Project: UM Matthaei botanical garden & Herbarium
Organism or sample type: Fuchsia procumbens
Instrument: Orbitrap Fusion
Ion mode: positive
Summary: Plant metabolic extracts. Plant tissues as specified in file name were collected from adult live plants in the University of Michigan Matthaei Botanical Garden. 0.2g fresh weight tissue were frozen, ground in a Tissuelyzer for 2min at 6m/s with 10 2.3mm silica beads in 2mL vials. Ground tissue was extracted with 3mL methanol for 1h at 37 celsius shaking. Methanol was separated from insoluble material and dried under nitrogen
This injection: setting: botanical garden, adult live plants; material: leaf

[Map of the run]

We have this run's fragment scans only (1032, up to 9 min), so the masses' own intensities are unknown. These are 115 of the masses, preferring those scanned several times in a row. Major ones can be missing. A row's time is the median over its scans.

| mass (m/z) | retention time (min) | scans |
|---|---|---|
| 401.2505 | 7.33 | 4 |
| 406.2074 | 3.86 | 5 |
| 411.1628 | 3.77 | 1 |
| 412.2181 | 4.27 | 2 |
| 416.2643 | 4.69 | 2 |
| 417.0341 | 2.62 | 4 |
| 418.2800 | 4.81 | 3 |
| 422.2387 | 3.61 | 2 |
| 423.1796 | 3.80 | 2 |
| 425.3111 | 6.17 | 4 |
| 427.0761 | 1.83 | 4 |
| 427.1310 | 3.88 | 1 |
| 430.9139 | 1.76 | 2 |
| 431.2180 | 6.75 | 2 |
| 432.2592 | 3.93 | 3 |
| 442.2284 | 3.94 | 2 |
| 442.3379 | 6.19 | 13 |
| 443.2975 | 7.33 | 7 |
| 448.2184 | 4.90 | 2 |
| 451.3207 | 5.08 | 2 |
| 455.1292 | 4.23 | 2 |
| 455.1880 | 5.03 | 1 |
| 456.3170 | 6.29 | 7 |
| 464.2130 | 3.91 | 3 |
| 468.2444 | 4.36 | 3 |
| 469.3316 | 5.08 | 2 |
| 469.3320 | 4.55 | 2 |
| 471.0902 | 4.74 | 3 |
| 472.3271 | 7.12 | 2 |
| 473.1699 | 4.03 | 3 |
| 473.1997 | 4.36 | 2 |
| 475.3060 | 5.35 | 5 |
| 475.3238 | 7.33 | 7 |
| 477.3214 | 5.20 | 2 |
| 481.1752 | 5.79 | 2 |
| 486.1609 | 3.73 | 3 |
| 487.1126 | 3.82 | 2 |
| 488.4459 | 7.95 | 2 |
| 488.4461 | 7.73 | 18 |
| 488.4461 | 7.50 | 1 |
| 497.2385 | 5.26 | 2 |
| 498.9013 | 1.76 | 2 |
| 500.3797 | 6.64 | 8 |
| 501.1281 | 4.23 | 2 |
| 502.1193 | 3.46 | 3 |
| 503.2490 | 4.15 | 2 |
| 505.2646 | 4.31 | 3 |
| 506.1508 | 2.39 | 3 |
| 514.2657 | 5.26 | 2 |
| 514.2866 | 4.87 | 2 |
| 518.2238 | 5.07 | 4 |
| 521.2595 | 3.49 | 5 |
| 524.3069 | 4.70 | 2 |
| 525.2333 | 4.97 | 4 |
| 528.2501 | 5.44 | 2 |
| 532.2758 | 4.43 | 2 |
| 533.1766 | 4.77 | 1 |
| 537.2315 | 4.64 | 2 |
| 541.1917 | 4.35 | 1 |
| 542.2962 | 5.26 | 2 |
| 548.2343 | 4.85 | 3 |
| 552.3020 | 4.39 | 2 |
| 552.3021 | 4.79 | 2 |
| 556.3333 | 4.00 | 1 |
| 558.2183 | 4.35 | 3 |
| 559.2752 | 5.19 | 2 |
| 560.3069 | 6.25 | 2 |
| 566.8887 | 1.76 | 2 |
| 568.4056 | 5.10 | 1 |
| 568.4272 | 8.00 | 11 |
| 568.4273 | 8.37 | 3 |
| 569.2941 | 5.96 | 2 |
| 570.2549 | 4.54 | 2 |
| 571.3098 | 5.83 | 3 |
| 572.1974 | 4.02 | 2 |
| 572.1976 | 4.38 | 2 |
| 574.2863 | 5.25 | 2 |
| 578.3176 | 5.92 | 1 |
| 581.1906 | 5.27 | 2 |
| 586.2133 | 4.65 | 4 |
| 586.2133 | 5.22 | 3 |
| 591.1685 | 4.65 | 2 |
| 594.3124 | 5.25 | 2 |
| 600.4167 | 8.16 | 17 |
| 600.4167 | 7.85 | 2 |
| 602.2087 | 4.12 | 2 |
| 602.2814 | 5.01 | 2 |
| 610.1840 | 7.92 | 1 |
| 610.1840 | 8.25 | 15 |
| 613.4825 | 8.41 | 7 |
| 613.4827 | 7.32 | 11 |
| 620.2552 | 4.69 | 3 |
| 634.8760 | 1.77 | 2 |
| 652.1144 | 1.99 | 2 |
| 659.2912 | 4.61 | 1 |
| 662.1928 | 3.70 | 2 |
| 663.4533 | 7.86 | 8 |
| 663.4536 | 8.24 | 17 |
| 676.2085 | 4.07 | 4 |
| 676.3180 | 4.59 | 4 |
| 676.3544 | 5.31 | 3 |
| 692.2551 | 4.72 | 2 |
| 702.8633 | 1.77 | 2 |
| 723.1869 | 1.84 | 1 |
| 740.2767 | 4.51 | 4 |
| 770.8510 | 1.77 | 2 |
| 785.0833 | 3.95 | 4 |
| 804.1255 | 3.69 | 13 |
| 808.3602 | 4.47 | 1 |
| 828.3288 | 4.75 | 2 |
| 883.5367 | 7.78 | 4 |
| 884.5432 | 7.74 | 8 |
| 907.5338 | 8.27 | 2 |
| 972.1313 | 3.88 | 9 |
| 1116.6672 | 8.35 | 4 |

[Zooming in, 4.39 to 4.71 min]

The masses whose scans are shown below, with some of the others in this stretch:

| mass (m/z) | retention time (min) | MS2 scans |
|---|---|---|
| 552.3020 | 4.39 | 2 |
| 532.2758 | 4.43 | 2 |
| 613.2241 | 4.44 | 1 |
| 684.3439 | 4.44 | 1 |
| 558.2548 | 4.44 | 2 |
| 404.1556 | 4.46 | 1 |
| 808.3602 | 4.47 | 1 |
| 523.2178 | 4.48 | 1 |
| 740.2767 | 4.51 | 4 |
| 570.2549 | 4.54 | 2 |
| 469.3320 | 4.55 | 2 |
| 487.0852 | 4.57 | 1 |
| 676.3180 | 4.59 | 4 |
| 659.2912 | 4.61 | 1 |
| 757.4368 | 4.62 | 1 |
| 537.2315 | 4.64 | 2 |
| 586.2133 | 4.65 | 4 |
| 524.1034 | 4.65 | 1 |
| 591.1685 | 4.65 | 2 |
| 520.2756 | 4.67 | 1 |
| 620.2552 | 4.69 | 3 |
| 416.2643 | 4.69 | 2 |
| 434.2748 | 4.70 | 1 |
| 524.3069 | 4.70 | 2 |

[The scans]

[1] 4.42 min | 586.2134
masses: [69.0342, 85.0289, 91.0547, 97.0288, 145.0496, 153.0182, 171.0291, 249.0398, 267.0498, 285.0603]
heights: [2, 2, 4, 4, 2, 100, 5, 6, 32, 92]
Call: Ion C26H36NO14+, likely [M+NH4]+ of C26H32O14; structure open. Confidence 0.99. Class: Benzene and substituted derivatives.
Assigned peaks:
285.0603: C12H13O8+
267.0498: C12H11O7+
249.0398: C12H9O6+
171.0291: C7H7O5+
153.0182: C7H5O4+
97.0288: C5H5O2+

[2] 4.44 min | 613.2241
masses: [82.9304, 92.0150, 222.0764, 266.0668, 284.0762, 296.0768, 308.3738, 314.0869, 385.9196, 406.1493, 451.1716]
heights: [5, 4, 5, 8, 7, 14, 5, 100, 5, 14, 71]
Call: Ion formula C27H37N2O14+; adduct and structure open. Another ion of the same compound would help confirm this. Confidence 0.94.
Assigned peaks:
451.1716: C21H27N2O9+
406.1493: C20H24NO8+
314.0869: C13H16NO8+
296.0768: C13H14NO7+
284.0762: C12H14NO7+
266.0668: C12H12NO6+
222.0764: C11H12NO4+

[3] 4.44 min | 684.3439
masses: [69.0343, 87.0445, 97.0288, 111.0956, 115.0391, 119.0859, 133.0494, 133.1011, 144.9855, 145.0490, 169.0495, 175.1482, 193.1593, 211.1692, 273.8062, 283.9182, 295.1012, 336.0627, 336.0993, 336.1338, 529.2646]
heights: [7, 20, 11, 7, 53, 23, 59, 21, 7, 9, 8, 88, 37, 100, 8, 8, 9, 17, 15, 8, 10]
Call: Ion C30H54NO16+, likely [M+NH4]+ of C30H50O16; structure open. Confidence 0.76.
Assigned peaks:
336.0993: C20H16O5+•
336.0627: C19H12O6+•
211.1692: C13H23O2+
193.1593: C13H21O+
175.1482: C13H19+
169.0495: C8H9O4+
145.0490: C6H9O4+
133.1011: C10H13+
133.0494: C5H9O4+
119.0859: C9H11+
115.0391: C5H7O3+
97.0288: C5H5O2+
87.0445: C4H7O2+
69.0343: C4H5O+
Ranked candidates for C30H50O16 [M+NH4]+:
CC1=CC(=O)CC(C)(C)C1CCC(C)OC1OC(COC2OCC(O)C(O)C2O)C(O)C(O)C1OC1OC(CO)C(O)C(O)C1O, p=11%
not listed, p=89%

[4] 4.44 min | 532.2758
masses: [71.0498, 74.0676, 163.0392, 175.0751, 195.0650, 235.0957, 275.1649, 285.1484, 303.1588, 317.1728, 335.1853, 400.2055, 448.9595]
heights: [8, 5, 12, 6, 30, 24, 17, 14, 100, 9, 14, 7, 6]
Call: Ion C25H42NO11+, likely [M+NH4]+ of C25H38O11; structure open. Confidence 0.98. Class: Organooxygen compounds.
Assigned peaks:
335.1853: C19H27O5+
285.1484: C18H21O3+
275.1649: C17H23O3+
235.0957: C13H15O4+
195.0650: C10H11O4+
175.0751: C11H11O2+
163.0392: C9H7O3+
71.0498: C4H7O+
Ranked candidates for C25H38O11 [M+NH4]+:
Cinnacasside E, COC(=O)Cc1cc(O)cc(CC=C(C)CCC(O)C(C)(C)O)c1OC1OC(CO)C(O)C(O)C1O, p=6%
COC(=O)Cc1cc(O)c(CC=C(C)CCC(O)C(C)(C)O)cc1OC1OC(CO)C(O)C(O)C1O, p=5%
not listed, p=89%

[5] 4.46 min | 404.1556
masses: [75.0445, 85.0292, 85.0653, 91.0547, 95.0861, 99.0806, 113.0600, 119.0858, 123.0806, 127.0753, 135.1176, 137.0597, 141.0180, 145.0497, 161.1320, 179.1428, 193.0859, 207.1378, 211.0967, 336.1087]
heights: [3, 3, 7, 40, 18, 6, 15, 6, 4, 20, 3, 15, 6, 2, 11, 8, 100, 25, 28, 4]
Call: Ion C17H26NO10+, likely [M+NH4]+ of C17H22O10; structure open. Confidence 0.94.
Assigned peaks:
336.1087: C16H18NO7+
211.0967: C11H15O4+
207.1378: C13H19O2+
193.0859: C11H13O3+
179.1428: C12H19O+
161.1320: C12H17+
141.0180: C6H5O4+
137.0597: C8H9O2+
127.0753: C7H11O2+
123.0806: C8H11O+
119.0858: C9H11+
113.0600: C6H9O2+
99.0806: C6H11O+
95.0861: C7H11+
91.0547: C7H7+
85.0653: C5H9O+
Ranked candidates for C17H22O10 [M+NH4]+:
O=C(Cc1ccccc1)OCC(CO)OC1OC(C(=O)O)C(O)C(O)C1O (in silico), p=7%
O=C(Cc1ccccc1)OCC(O)COC1OC(C(=O)O)C(O)C(O)C1O (in silico), p=4%
not listed, p=89%

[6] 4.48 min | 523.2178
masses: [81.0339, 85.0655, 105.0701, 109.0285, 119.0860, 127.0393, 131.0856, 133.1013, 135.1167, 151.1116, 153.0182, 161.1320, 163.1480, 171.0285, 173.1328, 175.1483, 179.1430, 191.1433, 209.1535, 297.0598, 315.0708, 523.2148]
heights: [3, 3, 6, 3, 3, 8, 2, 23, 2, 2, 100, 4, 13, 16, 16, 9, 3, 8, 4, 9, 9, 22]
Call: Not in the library, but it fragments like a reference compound (CC1=C(CCC(C)OC2OC(COC(=O)c3cc(O)c(O)c(O)c3)C(O)C(O)C2O)C(C)(C)CC(=O)C1) offset by -2.0157 = -H2. (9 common, 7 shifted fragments) Formula C26H34O11, [M+H]+. The formula is firmer than the structure.
Assigned peaks:
523.2148: precursor
315.0708: C13H15O9+
297.0598: C13H13O8+
209.1535: C13H21O2+
191.1433: C13H19O+
175.1483: C13H19+
173.1328: C13H17+
171.0285: C7H7O5+
163.1480: C12H19+
153.0182: C7H5O4+
151.1116: C10H15O+
135.1167: C10H15+
133.1013: C10H13+
131.0856: C10H11+
127.0393: C6H7O3+
119.0860: C9H11+
109.0285: C6H5O2+
105.0701: C8H9+
81.0339: C5H5O+

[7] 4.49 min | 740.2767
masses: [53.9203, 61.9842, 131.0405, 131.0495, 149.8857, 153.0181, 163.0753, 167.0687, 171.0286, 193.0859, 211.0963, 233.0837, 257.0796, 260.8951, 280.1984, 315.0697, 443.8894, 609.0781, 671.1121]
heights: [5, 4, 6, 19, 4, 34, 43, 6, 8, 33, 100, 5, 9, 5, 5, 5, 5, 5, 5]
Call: Ion C34H46NO17+, likely [M+NH4]+ of C34H42O17; structure open. Confidence 0.77.
Assigned peaks:
211.0963: C11H15O4+
193.0859: C11H13O3+
171.0286: C7H7O5+
163.0753: C10H11O2+
153.0181: C7H5O4+
131.0495: C9H7O+

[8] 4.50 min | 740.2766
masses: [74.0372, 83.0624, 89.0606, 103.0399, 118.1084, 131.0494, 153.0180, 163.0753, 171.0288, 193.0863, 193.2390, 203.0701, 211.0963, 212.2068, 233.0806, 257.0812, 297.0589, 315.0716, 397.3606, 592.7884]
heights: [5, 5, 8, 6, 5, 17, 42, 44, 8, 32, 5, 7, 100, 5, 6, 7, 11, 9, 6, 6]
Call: Ion C34H46NO17+, likely [M+NH4]+ of C34H42O17; structure open. Confidence 0.76.
Assigned peaks:
315.0716: C13H15O9+
257.0812: C15H13O4+
233.0806: C13H13O4+
211.0963: C11H15O4+
203.0701: C12H11O3+
193.0863: C11H13O3+
171.0288: C7H7O5+
163.0753: C10H11O2+
153.0180: C7H5O4+
131.0494: C9H7O+
103.0399: C4H7O3+
89.0606: C4H9O2+

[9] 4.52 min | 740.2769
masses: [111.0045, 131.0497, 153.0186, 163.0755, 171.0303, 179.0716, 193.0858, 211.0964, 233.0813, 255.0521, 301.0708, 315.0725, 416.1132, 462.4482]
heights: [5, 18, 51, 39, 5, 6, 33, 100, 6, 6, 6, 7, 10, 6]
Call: Ion C34H46NO17+, likely [M+NH4]+ of C34H42O17; structure open. Confidence 0.77.
Assigned peaks:
301.0708: C16H13O6+
233.0813: C13H13O4+
211.0964: C11H15O4+
193.0858: C11H13O3+
163.0755: C10H11O2+
153.0186: C7H5O4+
131.0497: C9H7O+

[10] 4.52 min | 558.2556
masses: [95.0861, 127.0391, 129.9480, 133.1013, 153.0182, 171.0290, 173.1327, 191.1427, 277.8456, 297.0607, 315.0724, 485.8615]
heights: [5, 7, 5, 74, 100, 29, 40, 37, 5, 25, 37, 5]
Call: Ion C26H40NO12+, likely [M+NH4]+ of C26H36O12; structure open. Confidence 0.79.
Assigned peaks:
297.0607: C13H13O8+
191.1427: C13H19O+
173.1327: C13H17+
171.0290: C7H7O5+
153.0182: C7H5O4+
133.1013: C10H13+
127.0391: C6H7O3+
95.0861: C7H11+

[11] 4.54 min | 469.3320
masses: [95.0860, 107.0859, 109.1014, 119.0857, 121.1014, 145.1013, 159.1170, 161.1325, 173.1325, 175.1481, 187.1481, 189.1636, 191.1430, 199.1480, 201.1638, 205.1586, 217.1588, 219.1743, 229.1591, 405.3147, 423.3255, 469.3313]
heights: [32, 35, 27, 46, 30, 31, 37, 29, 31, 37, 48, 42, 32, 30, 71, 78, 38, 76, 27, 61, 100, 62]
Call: Level 3: related to the [M+H]+ ion of a known compound, C=C(C)C1CCC2(C(=O)O)CCC3(C)C(CCC4C5(C)CCC(=O)C(C)(C)C5C(O)CC43C)C12, with -H2 (-2.0157 Da). (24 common, 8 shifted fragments) Likely C30H44O4, observed as [M+H]+. The link is tentative.
Assigned peaks:
469.3313: precursor
405.3147: C29H41O+
229.1591: C16H21O+
219.1743: C15H23O+
217.1588: C15H21O+
205.1586: C14H21O+
201.1638: C15H21+
199.1480: C15H19+
191.1430: C13H19O+
189.1636: C14H21+
187.1481: C14H19+
175.1481: C13H19+
173.1325: C13H17+
161.1325: C12H17+
159.1170: C12H15+
145.1013: C11H13+
121.1014: C9H13+
119.0857: C9H11+
109.1014: C8H13+
107.0859: C8H11+
95.0860: C7H11+

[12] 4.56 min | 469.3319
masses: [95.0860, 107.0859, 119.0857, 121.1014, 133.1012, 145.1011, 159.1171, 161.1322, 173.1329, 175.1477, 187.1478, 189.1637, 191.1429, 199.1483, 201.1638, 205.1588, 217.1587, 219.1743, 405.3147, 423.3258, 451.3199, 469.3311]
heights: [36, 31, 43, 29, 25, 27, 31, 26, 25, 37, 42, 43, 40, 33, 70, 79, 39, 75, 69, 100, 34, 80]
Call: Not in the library, but it fragments like a known compound (C=C(C)C1CCC2(C(=O)O)CCC3(C)C(CCC4C5(C)CCC(=O)C(C)(C)C5C(O)CC43C)C12) offset by -2.0157 = -H2. 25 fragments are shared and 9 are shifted. That gives C30H44O4 ([M+H]+). The formula is firmer than the structure.
Assigned peaks:
469.3311: precursor
451.3199: C30H43O3+
405.3147: C29H41O+
219.1743: C15H23O+
217.1587: C15H21O+
205.1588: C14H21O+
201.1638: C15H21+
199.1483: C15H19+
191.1429: C13H19O+
189.1637: C14H21+
187.1478: C14H19+
175.1477: C13H19+
173.1329: C13H17+
161.1322: C12H17+
159.1171: C12H15+
145.1011: C11H13+
133.1012: C10H13+
121.1014: C9H13+
119.0857: C9H11+
107.0859: C8H11+
95.0860: C7H11+

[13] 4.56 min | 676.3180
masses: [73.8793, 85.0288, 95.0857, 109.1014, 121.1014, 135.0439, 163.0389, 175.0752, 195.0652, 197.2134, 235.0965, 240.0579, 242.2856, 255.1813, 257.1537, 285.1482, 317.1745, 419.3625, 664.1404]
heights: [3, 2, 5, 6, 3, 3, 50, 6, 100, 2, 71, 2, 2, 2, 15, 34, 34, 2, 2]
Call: Ranked ion formulas (unconfirmed): C31H50NO15+ 0.78. The first would be C31H46O15 as [M+NH4]+. Under C31H50NO15+: peaks explained: 317.1745 C19H25O4+, 285.1482 C18H21O3+, 257.1537 C17H21O2+, 235.0965 C13H15O4+, 195.0652 C10H11O4+, 175.0752 C11H11O2+, 163.0389 C9H7O3+, 109.1014 C8H13+, 95.0857 C7H11+. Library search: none.

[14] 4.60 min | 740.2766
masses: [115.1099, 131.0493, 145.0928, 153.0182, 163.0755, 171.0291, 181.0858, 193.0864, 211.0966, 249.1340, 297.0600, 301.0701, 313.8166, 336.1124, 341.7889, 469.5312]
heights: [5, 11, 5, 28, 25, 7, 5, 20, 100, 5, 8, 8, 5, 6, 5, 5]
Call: Ion C34H46NO17+, likely [M+NH4]+ of C34H42O17; structure open. Confidence 0.76.
Assigned peaks:
301.0701: C16H13O6+
297.0600: C13H13O8+
249.1340: C11H21O6+
211.0966: C11H15O4+
193.0864: C11H13O3+
181.0858: C10H13O3+
171.0291: C7H7O5+
163.0755: C10H11O2+
153.0182: C7H5O4+
131.0493: C9H7O+

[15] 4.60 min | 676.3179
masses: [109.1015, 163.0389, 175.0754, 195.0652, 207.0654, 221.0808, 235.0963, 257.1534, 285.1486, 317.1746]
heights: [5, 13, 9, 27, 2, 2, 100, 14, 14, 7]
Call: Ranked ion formulas (unconfirmed): C31H50NO15+ 0.85. The first would be C31H46O15 as [M+NH4]+. Under C31H50NO15+: peaks explained: 317.1746 C19H25O4+, 285.1486 C18H21O3+, 257.1534 C17H21O2+, 235.0963 C13H15O4+, 195.0652 C10H11O4+, 175.0754 C11H11O2+, 163.0389 C9H7O3+, 109.1015 C8H13+. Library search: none.

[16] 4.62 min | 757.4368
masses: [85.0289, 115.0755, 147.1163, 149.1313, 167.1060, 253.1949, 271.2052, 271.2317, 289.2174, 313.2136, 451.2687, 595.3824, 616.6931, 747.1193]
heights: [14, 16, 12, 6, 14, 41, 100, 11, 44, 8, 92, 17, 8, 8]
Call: Ion C39H65O14+, likely [M+H]+ of C39H64O14; structure open. Confidence 0.92.
Assigned peaks:
451.2687: C25H39O7+
289.2174: C19H29O2+
271.2052: C19H27O+
253.1949: C19H25+
167.1060: C10H15O2+
147.1163: C11H15+
115.0755: C6H11O2+
85.0289: C4H5O2+

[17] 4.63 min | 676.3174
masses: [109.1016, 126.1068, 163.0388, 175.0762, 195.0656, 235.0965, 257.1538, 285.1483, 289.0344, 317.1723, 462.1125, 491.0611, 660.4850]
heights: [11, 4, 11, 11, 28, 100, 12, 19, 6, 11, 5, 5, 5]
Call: Best ion formula, uncertain: C31H50NO15+. Another ion of the same compound would help confirm this. Confidence 0.82.
Assigned peaks:
289.0344: C14H9O7+
285.1483: C18H21O3+
257.1538: C17H21O2+
235.0965: C13H15O4+
195.0656: C10H11O4+
175.0762: C11H11O2+
163.0388: C9H7O3+
109.1016: C8H13+

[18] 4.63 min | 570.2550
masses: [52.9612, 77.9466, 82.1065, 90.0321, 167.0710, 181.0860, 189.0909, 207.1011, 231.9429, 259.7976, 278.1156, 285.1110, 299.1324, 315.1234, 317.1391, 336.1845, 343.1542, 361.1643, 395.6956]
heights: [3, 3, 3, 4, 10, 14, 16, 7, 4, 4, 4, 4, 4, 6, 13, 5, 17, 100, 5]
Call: [M+NH4]+ of C27H36O12; a weak lead is COc1cc(C2Oc3c(OC)cc(CCCO)cc3C2COC2OC(CO)C(O)C(O)C2O)cc(OC)c1O or something close to it. Confidence 0.52.
Assigned peaks:
361.1643: C20H25O6+
343.1542: C20H23O5+
317.1391: C18H21O5+
315.1234: C18H19O5+
207.1011: C12H15O3+
189.0909: C12H13O2+
181.0860: C10H13O3+
167.0710: C9H11O3+

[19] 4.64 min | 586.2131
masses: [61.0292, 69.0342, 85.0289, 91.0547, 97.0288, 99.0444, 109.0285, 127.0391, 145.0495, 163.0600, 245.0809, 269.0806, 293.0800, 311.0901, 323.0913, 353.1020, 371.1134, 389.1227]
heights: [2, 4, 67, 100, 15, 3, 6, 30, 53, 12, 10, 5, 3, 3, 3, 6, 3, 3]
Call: Ion C26H36NO14+, likely [M+NH4]+ of C26H32O14; structure open. Confidence 1.00.
Assigned peaks:
269.0806: C16H13O4+
245.0809: C14H13O4+
163.0600: C6H11O5+
145.0495: C6H9O4+
127.0391: C6H7O3+
109.0285: C6H5O2+
97.0288: C5H5O2+
91.0547: C7H7+
85.0289: C4H5O2+
69.0342: C4H5O+

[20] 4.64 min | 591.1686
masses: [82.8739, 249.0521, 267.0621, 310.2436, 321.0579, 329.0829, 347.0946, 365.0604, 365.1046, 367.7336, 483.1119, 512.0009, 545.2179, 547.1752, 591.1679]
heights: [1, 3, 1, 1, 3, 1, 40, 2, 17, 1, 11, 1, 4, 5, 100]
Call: This mass peaks at the same time as that of scan 1, and together they fit one molecule, C26H32O14, as [M+NH4]+ there and [M+Na]+ here. So this ion is probably C26H32NaO14+.
Assigned peaks:
591.1679: precursor
483.1119: C19H24NaO13+
347.0946: C12H20NaO10+
321.0579: C13H14NaO8+
249.0521: C14H10NaO3+
Ranked candidates for C26H32O14 [M+Na]+:
O=C(OCc1ccccc1)c1c(O)cccc1OC1OC(COC2OC(CO)C(O)C(O)C2O)C(O)C(O)C1O (in silico), p=13%
not listed, p=87%

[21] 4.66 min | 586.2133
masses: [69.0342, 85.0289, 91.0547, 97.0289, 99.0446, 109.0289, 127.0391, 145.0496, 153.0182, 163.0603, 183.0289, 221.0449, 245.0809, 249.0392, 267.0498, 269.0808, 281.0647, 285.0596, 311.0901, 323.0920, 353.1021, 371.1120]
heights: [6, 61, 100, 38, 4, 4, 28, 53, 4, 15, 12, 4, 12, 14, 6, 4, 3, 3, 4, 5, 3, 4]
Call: Ion C26H36NO14+, likely [M+NH4]+ of C26H32O14; structure open. Confidence 0.98.
Assigned peaks:
269.0808: C16H13O4+
267.0498: C12H11O7+
249.0392: C12H9O6+
245.0809: C14H13O4+
183.0289: C8H7O5+
163.0603: C6H11O5+
153.0182: C7H5O4+
145.0496: C6H9O4+
127.0391: C6H7O3+
109.0289: C6H5O2+
97.0289: C5H5O2+
91.0547: C7H7+
85.0289: C4H5O2+
69.0342: C4H5O+

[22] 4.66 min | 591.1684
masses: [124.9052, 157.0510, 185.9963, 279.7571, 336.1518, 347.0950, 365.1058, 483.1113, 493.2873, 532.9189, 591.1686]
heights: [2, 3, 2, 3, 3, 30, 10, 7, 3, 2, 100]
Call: This mass peaks at the same time as that of scan 1, and together they fit one molecule, C26H32O14, as [M+NH4]+ there and [M+Na]+ here. That would make the ion C26H32NaO14+.
Assigned peaks:
591.1686: precursor
483.1113: C19H24NaO13+
365.1058: C12H22NaO11+
347.0950: C12H20NaO10+
Ranked candidates for C26H32O14 [M+Na]+:
O=C(OCc1ccccc1)c1c(O)cccc1OC1OC(COC2OC(CO)C(O)C(O)C2O)C(O)C(O)C1O (in silico), p=13%
not listed, p=87%

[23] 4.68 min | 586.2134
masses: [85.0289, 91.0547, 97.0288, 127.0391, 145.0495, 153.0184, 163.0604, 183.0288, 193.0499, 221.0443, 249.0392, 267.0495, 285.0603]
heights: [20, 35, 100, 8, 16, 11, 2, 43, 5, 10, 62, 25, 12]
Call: Ion C26H36NO14+, likely [M+NH4]+ of C26H32O14; structure open. Confidence 0.97.
Assigned peaks:
285.0603: C12H13O8+
267.0495: C12H11O7+
249.0392: C12H9O6+
221.0443: C11H9O5+
193.0499: C10H9O4+
183.0288: C8H7O5+
153.0184: C7H5O4+
145.0495: C6H9O4+
127.0391: C6H7O3+
97.0288: C5H5O2+
91.0547: C7H7+
85.0289: C4H5O2+

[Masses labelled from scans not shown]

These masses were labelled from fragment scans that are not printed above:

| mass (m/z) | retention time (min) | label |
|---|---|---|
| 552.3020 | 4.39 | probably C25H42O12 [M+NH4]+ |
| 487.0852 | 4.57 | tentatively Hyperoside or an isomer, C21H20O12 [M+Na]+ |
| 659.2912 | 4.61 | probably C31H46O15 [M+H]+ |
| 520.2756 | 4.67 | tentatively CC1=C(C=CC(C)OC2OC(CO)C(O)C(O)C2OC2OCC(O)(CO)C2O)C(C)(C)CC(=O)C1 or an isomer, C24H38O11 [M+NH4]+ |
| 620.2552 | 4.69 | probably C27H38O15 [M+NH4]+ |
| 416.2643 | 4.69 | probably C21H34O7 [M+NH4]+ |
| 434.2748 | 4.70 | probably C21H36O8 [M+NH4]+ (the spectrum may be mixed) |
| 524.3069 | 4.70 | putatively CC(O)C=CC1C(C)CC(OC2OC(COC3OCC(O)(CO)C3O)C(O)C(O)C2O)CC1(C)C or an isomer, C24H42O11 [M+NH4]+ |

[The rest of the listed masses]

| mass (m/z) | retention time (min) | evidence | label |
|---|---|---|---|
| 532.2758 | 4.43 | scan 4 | probably C25H38O11 [M+NH4]+ |
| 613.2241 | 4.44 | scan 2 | probably C27H37N2O14+ |
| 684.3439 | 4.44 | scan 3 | probably C30H50O16 [M+NH4]+ |
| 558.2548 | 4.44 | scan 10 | probably C26H36O12 [M+NH4]+ |
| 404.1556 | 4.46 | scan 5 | probably C17H22O10 [M+NH4]+ |
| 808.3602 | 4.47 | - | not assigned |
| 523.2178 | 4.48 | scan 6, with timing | probably [M+H-H2O]+ of the molecule that gives 558.2548 (C26H36O12) |
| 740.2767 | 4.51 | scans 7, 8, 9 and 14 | probably C34H42O17 [M+NH4]+ |
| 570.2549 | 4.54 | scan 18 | tentatively COc1cc(C2Oc3c(OC)cc(CCCO)cc3C2COC2OC(CO)C(O)C(O)C2O)cc(OC)c1O or an isomer, C27H36O12 [M+NH4]+ |
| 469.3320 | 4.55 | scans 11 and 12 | probably C30H44O4 [M+H]+ |
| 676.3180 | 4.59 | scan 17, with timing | probably [M+NH4]+ of the molecule that gives 659.2912 (C31H46O15) |
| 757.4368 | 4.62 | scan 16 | probably C39H64O14 [M+H]+ |
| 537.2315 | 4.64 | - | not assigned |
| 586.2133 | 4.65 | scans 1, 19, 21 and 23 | probably C26H32O14 [M+NH4]+ |
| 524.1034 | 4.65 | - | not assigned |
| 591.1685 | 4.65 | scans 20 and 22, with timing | probably [M+Na]+ of the molecule that gives 586.2133 (C26H32O14) |

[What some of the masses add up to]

- At 4.44 min, 2 masses probably come from one molecule, C26H36O12: 558.2548 [M+NH4]+ and 523.2178 [M+H-H2O]+.
- At 4.61 min, 2 masses probably come from one molecule, C31H46O15: 659.2912 [M+H]+ and 676.3180 [M+NH4]+.
- At 4.65 min, 2 masses probably come from one molecule, C26H32O14: 586.2133 [M+NH4]+ and 591.1685 [M+Na]+.